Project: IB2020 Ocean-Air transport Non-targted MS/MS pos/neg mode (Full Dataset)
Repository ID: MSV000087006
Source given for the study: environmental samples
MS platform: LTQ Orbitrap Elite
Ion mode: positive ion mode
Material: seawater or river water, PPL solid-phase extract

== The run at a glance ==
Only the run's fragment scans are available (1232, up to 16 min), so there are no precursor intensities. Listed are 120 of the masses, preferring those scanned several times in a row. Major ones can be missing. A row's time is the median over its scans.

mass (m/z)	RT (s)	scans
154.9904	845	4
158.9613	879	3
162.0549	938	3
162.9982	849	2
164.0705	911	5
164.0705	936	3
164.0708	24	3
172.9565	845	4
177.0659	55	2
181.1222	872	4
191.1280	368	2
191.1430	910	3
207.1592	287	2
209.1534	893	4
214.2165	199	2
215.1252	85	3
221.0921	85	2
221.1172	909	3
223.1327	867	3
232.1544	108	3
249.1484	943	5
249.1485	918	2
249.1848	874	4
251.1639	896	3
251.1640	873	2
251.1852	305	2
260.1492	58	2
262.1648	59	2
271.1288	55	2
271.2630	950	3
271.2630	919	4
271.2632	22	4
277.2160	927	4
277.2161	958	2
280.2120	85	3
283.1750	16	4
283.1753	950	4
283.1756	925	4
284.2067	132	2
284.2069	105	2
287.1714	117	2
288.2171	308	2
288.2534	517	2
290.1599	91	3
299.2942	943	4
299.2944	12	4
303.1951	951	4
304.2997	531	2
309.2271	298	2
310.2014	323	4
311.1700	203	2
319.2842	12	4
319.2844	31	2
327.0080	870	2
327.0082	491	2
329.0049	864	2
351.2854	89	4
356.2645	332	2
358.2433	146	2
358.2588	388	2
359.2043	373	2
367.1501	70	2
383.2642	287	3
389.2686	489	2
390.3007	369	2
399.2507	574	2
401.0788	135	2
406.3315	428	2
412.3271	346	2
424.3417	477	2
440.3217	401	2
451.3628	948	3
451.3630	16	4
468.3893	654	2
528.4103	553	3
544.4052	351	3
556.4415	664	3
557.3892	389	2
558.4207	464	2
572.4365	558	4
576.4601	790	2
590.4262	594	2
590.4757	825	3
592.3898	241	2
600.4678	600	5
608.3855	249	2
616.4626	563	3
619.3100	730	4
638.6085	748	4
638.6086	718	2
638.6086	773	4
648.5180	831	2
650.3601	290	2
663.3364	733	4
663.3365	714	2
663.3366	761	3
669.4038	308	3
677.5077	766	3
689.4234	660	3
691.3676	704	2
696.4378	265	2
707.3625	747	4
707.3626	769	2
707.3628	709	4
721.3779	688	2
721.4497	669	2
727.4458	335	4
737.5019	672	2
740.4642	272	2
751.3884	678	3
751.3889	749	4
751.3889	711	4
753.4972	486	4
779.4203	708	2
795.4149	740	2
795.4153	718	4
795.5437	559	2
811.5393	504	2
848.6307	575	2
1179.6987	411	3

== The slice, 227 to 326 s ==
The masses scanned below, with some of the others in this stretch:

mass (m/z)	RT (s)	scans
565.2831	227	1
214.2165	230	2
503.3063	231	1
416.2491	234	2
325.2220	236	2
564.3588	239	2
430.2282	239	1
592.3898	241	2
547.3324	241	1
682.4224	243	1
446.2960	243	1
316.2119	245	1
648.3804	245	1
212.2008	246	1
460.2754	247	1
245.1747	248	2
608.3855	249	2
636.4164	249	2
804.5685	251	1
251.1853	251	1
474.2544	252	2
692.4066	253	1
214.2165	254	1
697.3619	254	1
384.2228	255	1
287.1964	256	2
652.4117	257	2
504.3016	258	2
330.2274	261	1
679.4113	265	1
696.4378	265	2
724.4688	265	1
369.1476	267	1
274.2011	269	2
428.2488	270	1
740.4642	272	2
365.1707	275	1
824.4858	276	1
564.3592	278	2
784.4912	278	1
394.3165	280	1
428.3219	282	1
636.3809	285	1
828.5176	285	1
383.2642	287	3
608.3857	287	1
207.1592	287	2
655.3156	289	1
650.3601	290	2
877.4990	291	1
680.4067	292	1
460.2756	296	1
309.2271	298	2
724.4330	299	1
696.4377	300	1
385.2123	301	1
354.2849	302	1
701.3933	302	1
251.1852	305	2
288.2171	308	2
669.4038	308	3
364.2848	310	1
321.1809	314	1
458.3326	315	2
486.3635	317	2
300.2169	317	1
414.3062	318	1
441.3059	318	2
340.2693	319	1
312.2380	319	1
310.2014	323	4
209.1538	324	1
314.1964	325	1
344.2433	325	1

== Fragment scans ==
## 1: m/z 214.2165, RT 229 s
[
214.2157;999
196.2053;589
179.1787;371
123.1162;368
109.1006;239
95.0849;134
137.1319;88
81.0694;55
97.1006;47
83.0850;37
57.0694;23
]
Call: The ion is C13H28NO+.
Peaks:
- 81.0694 C6H9+
- 83.0850 C6H11+
- 95.0849 C7H11+
- 97.1006 C7H13+
- 109.1006 C8H13+
- 137.1319 C10H17+
- 179.1787 C13H23+ (H2O + NH3 lost)
- 196.2053 C13H26N+ (H2O lost)
- 214.2157 C13H28NO+ (precursor)

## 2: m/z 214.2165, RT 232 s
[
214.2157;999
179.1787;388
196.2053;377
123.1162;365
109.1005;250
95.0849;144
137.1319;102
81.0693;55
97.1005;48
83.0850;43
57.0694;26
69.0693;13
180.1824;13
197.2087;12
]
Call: C13H28NO+; most likely C13H27NO as [M+H]+. No structure assigned.
Peaks:
- 57.0694 C4H9+
- 81.0693 C6H9+
- 83.0850 C6H11+
- 95.0849 C7H11+
- 97.1005 C7H13+
- 109.1005 C8H13+
- 137.1319 C10H17+
- 179.1787 C13H23+ (H2O + NH3 lost)
- 196.2053 C13H26N+ (H2O lost)
- 214.2157 C13H28NO+ (precursor)

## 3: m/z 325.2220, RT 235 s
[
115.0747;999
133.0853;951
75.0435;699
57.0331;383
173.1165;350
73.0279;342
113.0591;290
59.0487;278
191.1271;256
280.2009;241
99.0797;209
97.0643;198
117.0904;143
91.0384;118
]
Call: C15H33O7+; most likely C15H32O7 as [M+H]+. No structure assigned.
Chance of each structure for C15H32O7 [M+H]+:
- CC(O)COCC(COCC(C)OCC(C)O)OCC(C)O: 0.12
- CC(O)COC(C)COCC(O)COC(C)COC(C)CO: 0.05
- other: 0.83
Peaks:
- 57.0331 C3H5O+
- 59.0487 C3H7O+
- 73.0279 C3H5O2+
- 75.0435 C3H7O2+
- 91.0384 C3H7O3+
- 97.0643 C6H9O+
- 99.0797 C6H11O+
- 113.0591 C6H9O2+
- 115.0747 C6H11O2+
- 117.0904 C6H13O2+
- 133.0853 C6H13O3+
- 173.1165 C9H17O3+
- 191.1271 C9H19O4+

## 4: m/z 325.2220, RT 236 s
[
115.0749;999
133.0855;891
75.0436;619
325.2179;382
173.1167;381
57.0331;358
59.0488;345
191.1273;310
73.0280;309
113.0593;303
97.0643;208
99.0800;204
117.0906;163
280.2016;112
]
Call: C15H33O7+; most likely C15H32O7 as [M+H]+. No structure assigned.
Chance of each structure for C15H32O7 [M+H]+:
- CC(O)COCC(COCC(C)OCC(C)O)OCC(C)O: 0.12
- CC(O)COC(C)COCC(O)COC(C)COC(C)CO: 0.05
- other: 0.83
Peaks:
- 57.0331 C3H5O+
- 59.0488 C3H7O+
- 73.0280 C3H5O2+
- 75.0436 C3H7O2+
- 97.0643 C6H9O+
- 99.0800 C6H11O+
- 113.0593 C6H9O2+
- 115.0749 C6H11O2+
- 117.0906 C6H13O2+
- 133.0855 C6H13O3+
- 173.1167 C9H17O3+
- 191.1273 C9H19O4+
- 325.2179 C15H33O7+ (precursor)

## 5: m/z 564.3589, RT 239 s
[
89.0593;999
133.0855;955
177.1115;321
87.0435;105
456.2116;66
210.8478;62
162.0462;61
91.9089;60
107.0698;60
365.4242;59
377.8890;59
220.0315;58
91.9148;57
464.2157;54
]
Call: [M+NH4]+ of C24H50O13: dodecaethylene glycol, OCCOCCOCCOCCOCCOCCOCCOCCOCCOCCOCCOCCO.
Chance of each structure for C24H50O13 [M+NH4]+:
- dodecaethylene glycol, OCCOCCOCCOCCOCCOCCOCCOCCOCCOCCOCCOCCO: 0.94
- other: 0.06
Peaks:
- 87.0435 C4H7O2+
- 89.0593 C4H9O2+
- 107.0698 C4H11O3+
- 133.0855 C6H13O3+
- 177.1115 C8H17O4+

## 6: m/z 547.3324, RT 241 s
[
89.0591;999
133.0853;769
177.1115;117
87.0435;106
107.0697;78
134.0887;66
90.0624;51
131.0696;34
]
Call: Appears at about the same time as scan 5, and together they fit one molecule, C24H50O13, as [M+NH4]+ there and [M+H]+ here. [M+H]+ of C24H50O13, probably dodecaethylene glycol, OCCOCCOCCOCCOCCOCCOCCOCCOCCOCCOCCOCCO. Likely class: Organooxygen compounds.
Chance of each structure for C24H50O13 [M+H]+:
- dodecaethylene glycol, OCCOCCOCCOCCOCCOCCOCCOCCOCCOCCOCCOCCO: 0.84
- other: 0.16
Peaks:
- 87.0435 C4H7O2+
- 89.0591 C4H9O2+
- 107.0697 C4H11O3+
- 133.0853 C6H13O3+
- 177.1115 C8H17O4+

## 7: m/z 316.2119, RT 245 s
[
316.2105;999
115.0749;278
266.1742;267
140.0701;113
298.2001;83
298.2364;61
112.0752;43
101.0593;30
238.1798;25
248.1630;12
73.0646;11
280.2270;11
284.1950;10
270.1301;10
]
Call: C16H30NO5+; most likely C16H29NO5 as [M+H]+. No structure assigned.
Chance of each structure for C16H29NO5 [M+H]+:
- 11-(4-carboxybutanoylamino)undecanoic acid, O=C(O)CCCCCCCCCCNC(=O)CCCC(=O)O: 0.04
- O=C(O)CCCCCCCCC(=O)NCCCCCC(=O)O (in silico): 0.04
- O=C(O)CCCCCCCCCCC(=O)NCCCC(=O)O (in silico): 0.03
- other: 0.89
Peaks:
- 101.0593 C5H9O2+
- 112.0752 C6H10NO+
- 115.0749 C6H11O2+
- 140.0701 C7H10NO2+
- 238.1798 C14H24NO2+ (C2H6O3 lost)
- 248.1630 C15H22NO2+
- 266.1742 C15H24NO3+
- 298.2001 C16H28NO4+ (H2O lost)
- 316.2105 C16H30NO5+ (precursor)

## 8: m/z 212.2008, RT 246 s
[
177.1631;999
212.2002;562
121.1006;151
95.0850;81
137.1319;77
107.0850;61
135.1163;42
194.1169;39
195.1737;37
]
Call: The ion is C13H26NO+. May be an in-source fragment.
Peaks:
- 95.0850 C7H11+
- 107.0850 C8H11+
- 135.1163 C10H15+
- 137.1319 C10H17+ (C3H9NO lost)
- 177.1631 C13H21+ (H2O + NH3 lost)
- 212.2002 C13H26NO+ (precursor)

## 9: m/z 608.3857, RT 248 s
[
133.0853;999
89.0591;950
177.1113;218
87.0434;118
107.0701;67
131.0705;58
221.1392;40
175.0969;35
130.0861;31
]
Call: [M+NH4]+ of C26H54O14: HO-PEG13-OH, OCCOCCOCCOCCOCCOCCOCCOCCOCCOCCOCCOCCOCCO. Likely class: Organooxygen compounds.
Chance of each structure for C26H54O14 [M+NH4]+:
- HO-PEG13-OH, OCCOCCOCCOCCOCCOCCOCCOCCOCCOCCOCCOCCOCCO: 0.96
- other: 0.04
Peaks:
- 87.0434 C4H7O2+
- 89.0591 C4H9O2+
- 107.0701 C4H11O3+
- 131.0705 C6H11O3+
- 133.0853 C6H13O3+
- 177.1113 C8H17O4+

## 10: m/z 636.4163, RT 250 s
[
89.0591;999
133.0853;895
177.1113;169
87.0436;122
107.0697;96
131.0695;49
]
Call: C28H62NO14+; most likely C28H58O14 as [M+NH4]+. No structure assigned. Likely class: Organooxygen compounds.
Chance of each structure for C28H58O14 [M+NH4]+:
- CCOCCOCCOCCOCCOCCOCCOCCOCCOCCOCCOCCOCCOCCO: 0.19
- OCCOCCOCCOCCOCCOCCOCCCCOCCOCCOCCOCCOCCOCCO (in silico): 0.13
- other: 0.68
Peaks:
- 87.0436 C4H7O2+
- 89.0591 C4H9O2+
- 107.0697 C4H11O3+
- 131.0695 C6H11O3+
- 133.0853 C6H13O3+
- 177.1113 C8H17O4+

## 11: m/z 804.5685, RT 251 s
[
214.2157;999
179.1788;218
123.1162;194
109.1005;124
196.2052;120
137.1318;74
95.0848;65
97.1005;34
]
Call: Fragments with one fitting formula: 137.1318 C10H17+, 123.1162 C9H15+, 109.1005 C8H13+, 95.0848 C7H11+.

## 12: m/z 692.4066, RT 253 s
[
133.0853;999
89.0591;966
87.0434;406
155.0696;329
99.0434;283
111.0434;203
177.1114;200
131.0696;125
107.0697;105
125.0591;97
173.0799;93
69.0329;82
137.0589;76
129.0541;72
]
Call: C30H62NO16+; most likely C30H58O16 as [M+NH4]+. No structure assigned.
Peaks:
- 69.0329 C4H5O+
- 87.0434 C4H7O2+
- 89.0591 C4H9O2+
- 99.0434 C5H7O2+
- 107.0697 C4H11O3+
- 111.0434 C6H7O2+
- 125.0591 C7H9O2+
- 129.0541 C6H9O3+
- 131.0696 C6H11O3+
- 133.0853 C6H13O3+
- 137.0589 C8H9O2+
- 155.0696 C8H11O3+
- 173.0799 C8H13O4+
- 177.1114 C8H17O4+

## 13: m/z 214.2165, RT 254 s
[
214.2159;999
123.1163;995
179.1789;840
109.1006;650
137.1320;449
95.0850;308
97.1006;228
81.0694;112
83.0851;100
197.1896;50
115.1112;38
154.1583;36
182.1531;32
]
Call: The ion is C13H28NO+.
Peaks:
- 81.0694 C6H9+
- 83.0851 C6H11+
- 95.0850 C7H11+
- 97.1006 C7H13+
- 109.1006 C8H13+
- 137.1320 C10H17+
- 179.1789 C13H23+ (H2O + NH3 lost)
- 197.1896 C13H25O+ (NH3 lost)
- 214.2159 C13H28NO+ (precursor)

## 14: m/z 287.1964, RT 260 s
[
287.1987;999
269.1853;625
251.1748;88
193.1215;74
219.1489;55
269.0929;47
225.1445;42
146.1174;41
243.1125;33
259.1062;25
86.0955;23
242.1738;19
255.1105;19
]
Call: The ion is C14H27N2O4+.
Peaks:
- 146.1174 C7H16NO2+
- 193.1215 C12H17O2+
- 219.1489 C13H19N2O+
- 251.1748 C14H23N2O2+ (2 H2O lost)
- 269.1853 C14H25N2O3+ (H2O lost)

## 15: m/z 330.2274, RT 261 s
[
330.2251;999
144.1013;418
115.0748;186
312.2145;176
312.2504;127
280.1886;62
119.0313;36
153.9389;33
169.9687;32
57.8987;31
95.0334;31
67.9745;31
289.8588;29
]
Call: The ion is C17H32NO5+.
Peaks:
- 95.0334 C2H7O4+
- 115.0748 C6H11O2+
- 144.1013 C7H14NO2+
- 280.1886 C16H26NO3+
- 330.2251 C17H32NO5+ (precursor)

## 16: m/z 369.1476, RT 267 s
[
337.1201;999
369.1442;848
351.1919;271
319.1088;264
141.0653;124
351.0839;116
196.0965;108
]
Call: Formula candidates: C17H25N2O5S+ 0.09. Neutral losses: CH4O to 337.1201. Fragments with one fitting formula: 141.0653 C6H9N2O2+.

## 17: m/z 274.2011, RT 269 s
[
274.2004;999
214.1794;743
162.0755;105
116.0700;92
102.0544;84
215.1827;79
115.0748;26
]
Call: The ion is C14H28NO4+.
Peaks:
- 102.0544 C4H8NO2+
- 116.0700 C5H10NO2+
- 162.0755 C6H12NO4+
- 214.1794 C12H24NO2+ (C2H4O2 lost)
- 274.2004 C14H28NO4+ (precursor)

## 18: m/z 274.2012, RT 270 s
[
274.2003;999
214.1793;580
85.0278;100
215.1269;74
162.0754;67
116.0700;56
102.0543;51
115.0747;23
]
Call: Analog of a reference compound (CCCCCCCCNC(CC(=O)O)C(=O)O); mass difference +28.0313, +C2H4. That gives C14H27NO4 ([M+H]+). Treat the relationship as a lead only.
Peaks:
- 102.0543 C4H8NO2+
- 116.0700 C5H10NO2+
- 162.0754 C6H12NO4+
- 214.1793 C12H24NO2+ (C2H4O2 lost)
- 274.2003 C14H28NO4+ (precursor)

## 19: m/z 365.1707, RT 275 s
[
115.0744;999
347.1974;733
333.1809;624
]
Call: Ion formula probably C18H25N2O6+.

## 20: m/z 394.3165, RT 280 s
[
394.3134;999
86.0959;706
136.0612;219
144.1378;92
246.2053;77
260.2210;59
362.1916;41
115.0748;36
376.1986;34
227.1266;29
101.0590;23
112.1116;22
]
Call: Fragments with one fitting formula: 144.1378 C8H18NO+, 136.0612 C5H6N5+, 115.0748 C6H11O2+, 86.0959 C5H12N+. Possible markers: 136.0612 (protonated adenine), 86.0959 (leucine or isoleucine immonium).

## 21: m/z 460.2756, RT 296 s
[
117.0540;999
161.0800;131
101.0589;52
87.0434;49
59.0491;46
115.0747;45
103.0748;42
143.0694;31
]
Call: C19H42NO11+; most likely C19H38O11 as [M+NH4]+. No structure assigned.
Chance of each structure for C19H38O11 [M+NH4]+:
- COC(=O)COCCOCCOCCOCCOCCOCCOCCOCCO: 0.17
- O=C(O)CCOCCOCCOCCOCCOCCOCCOCCOCCO: 0.06
- other: 0.77
Peaks:
- 59.0491 C3H7O+
- 87.0434 C4H7O2+
- 101.0589 C5H9O2+
- 103.0748 C5H11O2+
- 115.0747 C6H11O2+
- 117.0540 C5H9O3+
- 161.0800 C7H13O4+

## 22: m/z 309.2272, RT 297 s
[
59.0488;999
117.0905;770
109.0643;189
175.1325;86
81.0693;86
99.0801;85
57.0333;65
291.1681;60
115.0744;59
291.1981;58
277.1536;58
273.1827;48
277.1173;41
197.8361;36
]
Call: [M+H]+ of C15H32O6. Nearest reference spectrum PPG (5), CC(O)COC(C)COC(C)COC(C)COC(C)CO; the fit is partial, so an isomer is as likely.
Peaks:
- 57.0333 C3H5O+
- 59.0488 C3H7O+
- 81.0693 C6H9+
- 99.0801 C6H11O+
- 115.0744 C6H11O2+
- 117.0905 C6H13O2+
- 175.1325 C9H19O3+

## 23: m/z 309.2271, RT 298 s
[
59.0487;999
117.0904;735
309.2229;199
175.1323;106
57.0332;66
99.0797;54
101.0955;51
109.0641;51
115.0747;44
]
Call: C15H33O6+; most likely C15H32O6 as [M+H]+. No structure assigned. Likely class: Organooxygen compounds.
Peaks:
- 57.0332 C3H5O+
- 59.0487 C3H7O+
- 99.0797 C6H11O+
- 101.0955 C6H13O+
- 109.0641 C7H9O+
- 115.0747 C6H11O2+
- 117.0904 C6H13O2+
- 175.1323 C9H19O3+
- 309.2229 C15H33O6+ (precursor)

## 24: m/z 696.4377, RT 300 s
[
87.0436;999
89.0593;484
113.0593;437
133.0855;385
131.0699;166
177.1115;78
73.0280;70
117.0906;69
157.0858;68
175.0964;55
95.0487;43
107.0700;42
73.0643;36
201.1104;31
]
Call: Tentatively HO-PEG15-OH, OCCOCCOCCOCCOCCOCCOCCOCCOCCOCCOCCOCCOCCOCCOCCO (C30H62O16, [M+NH4]+).
Chance of each structure for C30H62O16 [M+NH4]+:
- HO-PEG15-OH, OCCOCCOCCOCCOCCOCCOCCOCCOCCOCCOCCOCCOCCOCCOCCO: 0.54
- COC(COCCOCCOCCOCCOCCOCCOCCOCCOCCOCCOCCOCCOCCO)OC (in silico): 0.03
- other: 0.43
Peaks:
- 73.0280 C3H5O2+
- 87.0436 C4H7O2+
- 89.0593 C4H9O2+
- 95.0487 C6H7O+
- 107.0700 C4H11O3+
- 113.0593 C6H9O2+
- 117.0906 C6H13O2+
- 131.0699 C6H11O3+
- 133.0855 C6H13O3+
- 157.0858 C8H13O3+
- 175.0964 C8H15O4+
- 177.1115 C8H17O4+

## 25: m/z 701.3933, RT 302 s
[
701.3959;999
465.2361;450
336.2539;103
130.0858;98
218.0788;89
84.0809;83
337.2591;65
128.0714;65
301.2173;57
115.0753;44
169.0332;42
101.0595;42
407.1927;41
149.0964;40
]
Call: Appears at about the same time as scan 24, and together they fit one molecule, C30H62O16, as [M+NH4]+ there and [M+Na]+ here. From this scan alone: Fragments with one fitting formula: 130.0858 C6H12NO2+, 101.0595 C5H9O2+, 84.0809 C5H10N+. Possible markers: 84.0809 (lysine or pipecolate immonium).

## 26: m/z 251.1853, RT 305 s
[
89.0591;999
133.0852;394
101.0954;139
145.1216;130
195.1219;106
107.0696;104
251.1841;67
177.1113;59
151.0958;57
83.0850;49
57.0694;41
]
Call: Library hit: Tetraethyleneglycol monobutyl ether; C12H26O5; [M+H]+; CCCCOCCOCCOCCOCCO.
Peaks:
- 57.0694 C4H9+
- 83.0850 C6H11+
- 89.0591 C4H9O2+
- 101.0954 C6H13O+
- 107.0696 C4H11O3+
- 133.0852 C6H13O3+
- 145.1216 C8H17O2+
- 151.0958 C6H15O4+
- 177.1113 C8H17O4+ (C4H10O lost)
- 195.1219 C8H19O5+ (C4H8 lost)
- 251.1841 C12H27O5+ (precursor)

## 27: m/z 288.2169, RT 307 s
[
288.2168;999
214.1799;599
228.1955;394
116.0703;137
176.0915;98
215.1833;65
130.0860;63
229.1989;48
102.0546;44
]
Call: The ion is C15H30NO4+. Likely class: Carboxylic acids and derivatives.
Peaks:
- 102.0546 C4H8NO2+
- 116.0703 C5H10NO2+
- 130.0860 C6H12NO2+
- 176.0915 C7H14NO4+
- 214.1799 C12H24NO2+ (C3H6O2 lost)
- 228.1955 C13H26NO2+ (C2H4O2 lost)
- 288.2168 C15H30NO4+ (precursor)

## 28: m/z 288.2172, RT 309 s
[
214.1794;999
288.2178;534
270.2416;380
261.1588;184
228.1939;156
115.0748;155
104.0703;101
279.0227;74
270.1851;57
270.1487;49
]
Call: Ion formula probably C15H30NO4+.
Peaks:
- 104.0703 C4H10NO2+
- 115.0748 C6H11O2+
- 214.1794 C12H24NO2+ (C3H6O2 lost)
- 228.1939 C13H26NO2+ (C2H4O2 lost)
- 288.2178 C15H30NO4+ (precursor)

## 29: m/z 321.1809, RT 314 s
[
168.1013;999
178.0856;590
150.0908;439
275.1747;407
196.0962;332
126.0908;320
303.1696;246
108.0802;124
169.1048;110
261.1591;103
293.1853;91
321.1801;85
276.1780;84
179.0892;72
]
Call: C17H25N2O4+; most likely C17H24N2O4 as [M+H]+. No structure assigned.
Peaks:
- 108.0802 C7H10N+
- 126.0908 C7H12NO+
- 150.0908 C9H12NO+
- 168.1013 C9H14NO2+
- 178.0856 C10H12NO2+
- 196.0962 C10H14NO3+
- 261.1591 C15H21N2O2+ (C2H4O2 lost)
- 275.1747 C16H23N2O2+ (CH2O2 lost)
- 293.1853 C16H25N2O3+ (CO lost)
- 303.1696 C17H23N2O3+ (H2O lost)
- 321.1801 C17H25N2O4+ (precursor)

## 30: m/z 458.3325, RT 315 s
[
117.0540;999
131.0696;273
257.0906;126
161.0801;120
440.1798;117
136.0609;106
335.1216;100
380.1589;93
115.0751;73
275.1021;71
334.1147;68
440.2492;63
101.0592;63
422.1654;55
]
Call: The ion is C21H48NO9+. Another ion of the same compound would help confirm this.
Peaks:
- 101.0592 C5H9O2+
- 115.0751 C6H11O2+
- 117.0540 C5H9O3+
- 131.0696 C6H11O3+
- 161.0801 C7H13O4+

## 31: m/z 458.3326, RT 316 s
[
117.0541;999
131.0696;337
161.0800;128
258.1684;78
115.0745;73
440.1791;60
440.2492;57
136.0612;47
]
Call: The ion is C21H48NO9+. Another ion of the same compound would help confirm this.
Peaks:
- 115.0745 C6H11O2+
- 117.0541 C5H9O3+
- 131.0696 C6H11O3+
- 161.0800 C7H13O4+

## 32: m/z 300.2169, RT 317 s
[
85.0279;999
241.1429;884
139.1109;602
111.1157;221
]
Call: The ion is C16H30NO4+. Likely class: Fatty Acyls.
Peaks:
- 85.0279 C4H5O2+
- 111.1157 C8H15+
- 139.1109 C9H15O+
- 241.1429 C13H21O4+ (C3H9N lost)

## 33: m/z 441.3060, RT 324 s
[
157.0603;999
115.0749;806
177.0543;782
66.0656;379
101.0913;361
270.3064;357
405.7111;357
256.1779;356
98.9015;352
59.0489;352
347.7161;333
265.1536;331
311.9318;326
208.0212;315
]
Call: The ion is C21H45O9+. This scan alone may not settle the call.

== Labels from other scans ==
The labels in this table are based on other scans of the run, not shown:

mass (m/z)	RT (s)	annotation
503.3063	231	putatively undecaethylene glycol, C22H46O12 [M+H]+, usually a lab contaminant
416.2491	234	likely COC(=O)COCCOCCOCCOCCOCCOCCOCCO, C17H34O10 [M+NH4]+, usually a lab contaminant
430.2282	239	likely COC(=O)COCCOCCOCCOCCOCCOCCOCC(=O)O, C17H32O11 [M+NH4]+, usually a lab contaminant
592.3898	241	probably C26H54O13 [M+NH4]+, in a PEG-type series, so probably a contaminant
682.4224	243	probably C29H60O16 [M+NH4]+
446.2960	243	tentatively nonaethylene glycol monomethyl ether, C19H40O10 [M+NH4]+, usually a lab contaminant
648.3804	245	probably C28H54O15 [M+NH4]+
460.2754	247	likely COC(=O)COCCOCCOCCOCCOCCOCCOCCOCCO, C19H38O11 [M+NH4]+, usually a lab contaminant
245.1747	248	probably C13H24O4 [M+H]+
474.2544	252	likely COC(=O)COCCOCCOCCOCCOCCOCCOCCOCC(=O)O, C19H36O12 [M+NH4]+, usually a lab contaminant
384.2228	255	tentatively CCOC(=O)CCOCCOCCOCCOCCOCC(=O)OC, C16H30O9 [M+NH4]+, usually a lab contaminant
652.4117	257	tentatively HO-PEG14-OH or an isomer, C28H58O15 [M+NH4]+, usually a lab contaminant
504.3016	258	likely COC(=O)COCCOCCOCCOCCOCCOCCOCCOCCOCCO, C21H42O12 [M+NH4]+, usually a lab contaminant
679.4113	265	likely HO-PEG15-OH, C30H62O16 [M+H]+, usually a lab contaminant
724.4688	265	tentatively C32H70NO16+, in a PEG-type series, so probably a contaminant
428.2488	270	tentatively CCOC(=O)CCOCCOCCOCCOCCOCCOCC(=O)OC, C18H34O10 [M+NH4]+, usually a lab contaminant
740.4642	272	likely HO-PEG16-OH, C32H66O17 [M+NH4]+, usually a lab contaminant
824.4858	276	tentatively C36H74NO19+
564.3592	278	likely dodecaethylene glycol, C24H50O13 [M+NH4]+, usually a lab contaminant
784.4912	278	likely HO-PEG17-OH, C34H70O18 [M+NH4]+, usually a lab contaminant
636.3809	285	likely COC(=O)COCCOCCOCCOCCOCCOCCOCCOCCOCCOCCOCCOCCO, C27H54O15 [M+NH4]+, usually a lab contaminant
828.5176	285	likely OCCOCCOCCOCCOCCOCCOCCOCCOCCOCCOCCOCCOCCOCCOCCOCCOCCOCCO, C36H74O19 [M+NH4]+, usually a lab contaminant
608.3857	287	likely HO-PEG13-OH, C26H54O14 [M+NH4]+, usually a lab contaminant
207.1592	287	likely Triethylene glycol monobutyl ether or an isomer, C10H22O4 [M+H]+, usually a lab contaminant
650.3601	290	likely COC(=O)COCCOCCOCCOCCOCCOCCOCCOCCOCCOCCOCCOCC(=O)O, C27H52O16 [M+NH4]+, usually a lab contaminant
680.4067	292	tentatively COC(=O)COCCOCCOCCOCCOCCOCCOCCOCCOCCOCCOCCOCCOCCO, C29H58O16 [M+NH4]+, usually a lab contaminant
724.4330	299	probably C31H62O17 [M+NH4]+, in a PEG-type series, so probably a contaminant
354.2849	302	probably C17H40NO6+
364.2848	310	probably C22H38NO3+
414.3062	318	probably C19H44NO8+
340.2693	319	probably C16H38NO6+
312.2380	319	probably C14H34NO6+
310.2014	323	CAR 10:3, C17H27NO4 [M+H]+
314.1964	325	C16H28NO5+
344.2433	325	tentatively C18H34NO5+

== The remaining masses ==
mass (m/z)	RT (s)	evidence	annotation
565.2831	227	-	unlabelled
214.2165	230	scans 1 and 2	probably C13H27NO [M+H]+
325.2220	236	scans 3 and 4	probably C15H32O7 [M+H]+
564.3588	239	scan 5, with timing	probably [M+NH4]+ of the molecule that gives 547.3324 (likely dodecaethylene glycol), usually a lab contaminant
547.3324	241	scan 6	likely dodecaethylene glycol, C24H50O13 [M+H]+, usually a lab contaminant
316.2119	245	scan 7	probably C16H29NO5 [M+H]+
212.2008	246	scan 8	C13H26NO+
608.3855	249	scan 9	HO-PEG13-OH, C26H54O14 [M+NH4]+, usually a lab contaminant
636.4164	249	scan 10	probably C28H58O14 [M+NH4]+, in a PEG-type series, so probably a contaminant
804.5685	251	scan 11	unlabelled
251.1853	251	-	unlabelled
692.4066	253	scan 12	probably C30H58O16 [M+NH4]+
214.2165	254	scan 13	C13H28NO+
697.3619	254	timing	probably [M+Na]+ of the molecule that gives 692.4066 (C30H58O16)
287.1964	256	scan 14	C14H27N2O4+
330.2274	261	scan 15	C17H32NO5+
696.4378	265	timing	probably [M+NH4]+ of the molecule that gives 679.4113 (likely HO-PEG15-OH), usually a lab contaminant
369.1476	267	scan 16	unlabelled
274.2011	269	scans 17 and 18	probably C14H27NO4 [M+H]+
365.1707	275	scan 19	tentatively C18H25N2O6+
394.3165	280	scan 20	unlabelled
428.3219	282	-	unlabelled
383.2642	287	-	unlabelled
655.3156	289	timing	probably [M+Na]+ of the molecule that gives 650.3601 (C27H52O16), usually a lab contaminant
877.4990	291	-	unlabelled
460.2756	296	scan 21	probably C19H38O11 [M+NH4]+
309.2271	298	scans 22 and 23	tentatively PPG (5) or an isomer, C15H32O6 [M+H]+, usually a lab contaminant
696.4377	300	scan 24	tentatively HO-PEG15-OH, C30H62O16 [M+NH4]+, usually a lab contaminant
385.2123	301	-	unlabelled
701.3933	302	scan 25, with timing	probably [M+Na]+ of the molecule that gives 696.4377 (tentatively HO-PEG15-OH), usually a lab contaminant
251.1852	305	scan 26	putatively Tetraethyleneglycol monobutyl ether, C12H26O5 [M+H]+, usually a lab contaminant
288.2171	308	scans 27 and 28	C15H30NO4+
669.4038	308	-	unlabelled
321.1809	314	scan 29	probably C17H24N2O4 [M+H]+
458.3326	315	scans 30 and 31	probably C21H48NO9+
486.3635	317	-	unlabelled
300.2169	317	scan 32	C16H30NO4+
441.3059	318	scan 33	probably C21H45O9+
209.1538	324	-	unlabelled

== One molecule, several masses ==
- At 241 s, 2 masses probably come from one molecule, likely dodecaethylene glycol (C24H50O13), usually a lab contaminant: 547.3324 [M+H]+ and 564.3588 [M+NH4]+.
- At 253 s, 2 masses probably come from one molecule, C30H58O16: 692.4066 [M+NH4]+ and 697.3619 [M+Na]+.
- At 265 s, 2 masses probably come from one molecule, likely HO-PEG15-OH (C30H62O16), usually a lab contaminant: 679.4113 [M+H]+ and 696.4378 [M+NH4]+.
- At 290 s, 2 masses probably come from one molecule, likely COC(=O)COCCOCCOCCOCCOCCOCCOCCOCCOCCOCCOCCOCC(=O)O (C27H52O16), usually a lab contaminant: 650.3601 [M+NH4]+ and 655.3156 [M+Na]+.
- At 300 s, 2 masses probably come from one molecule, tentatively HO-PEG15-OH (C30H62O16), usually a lab contaminant: 696.4377 [M+NH4]+ and 701.3933 [M+Na]+.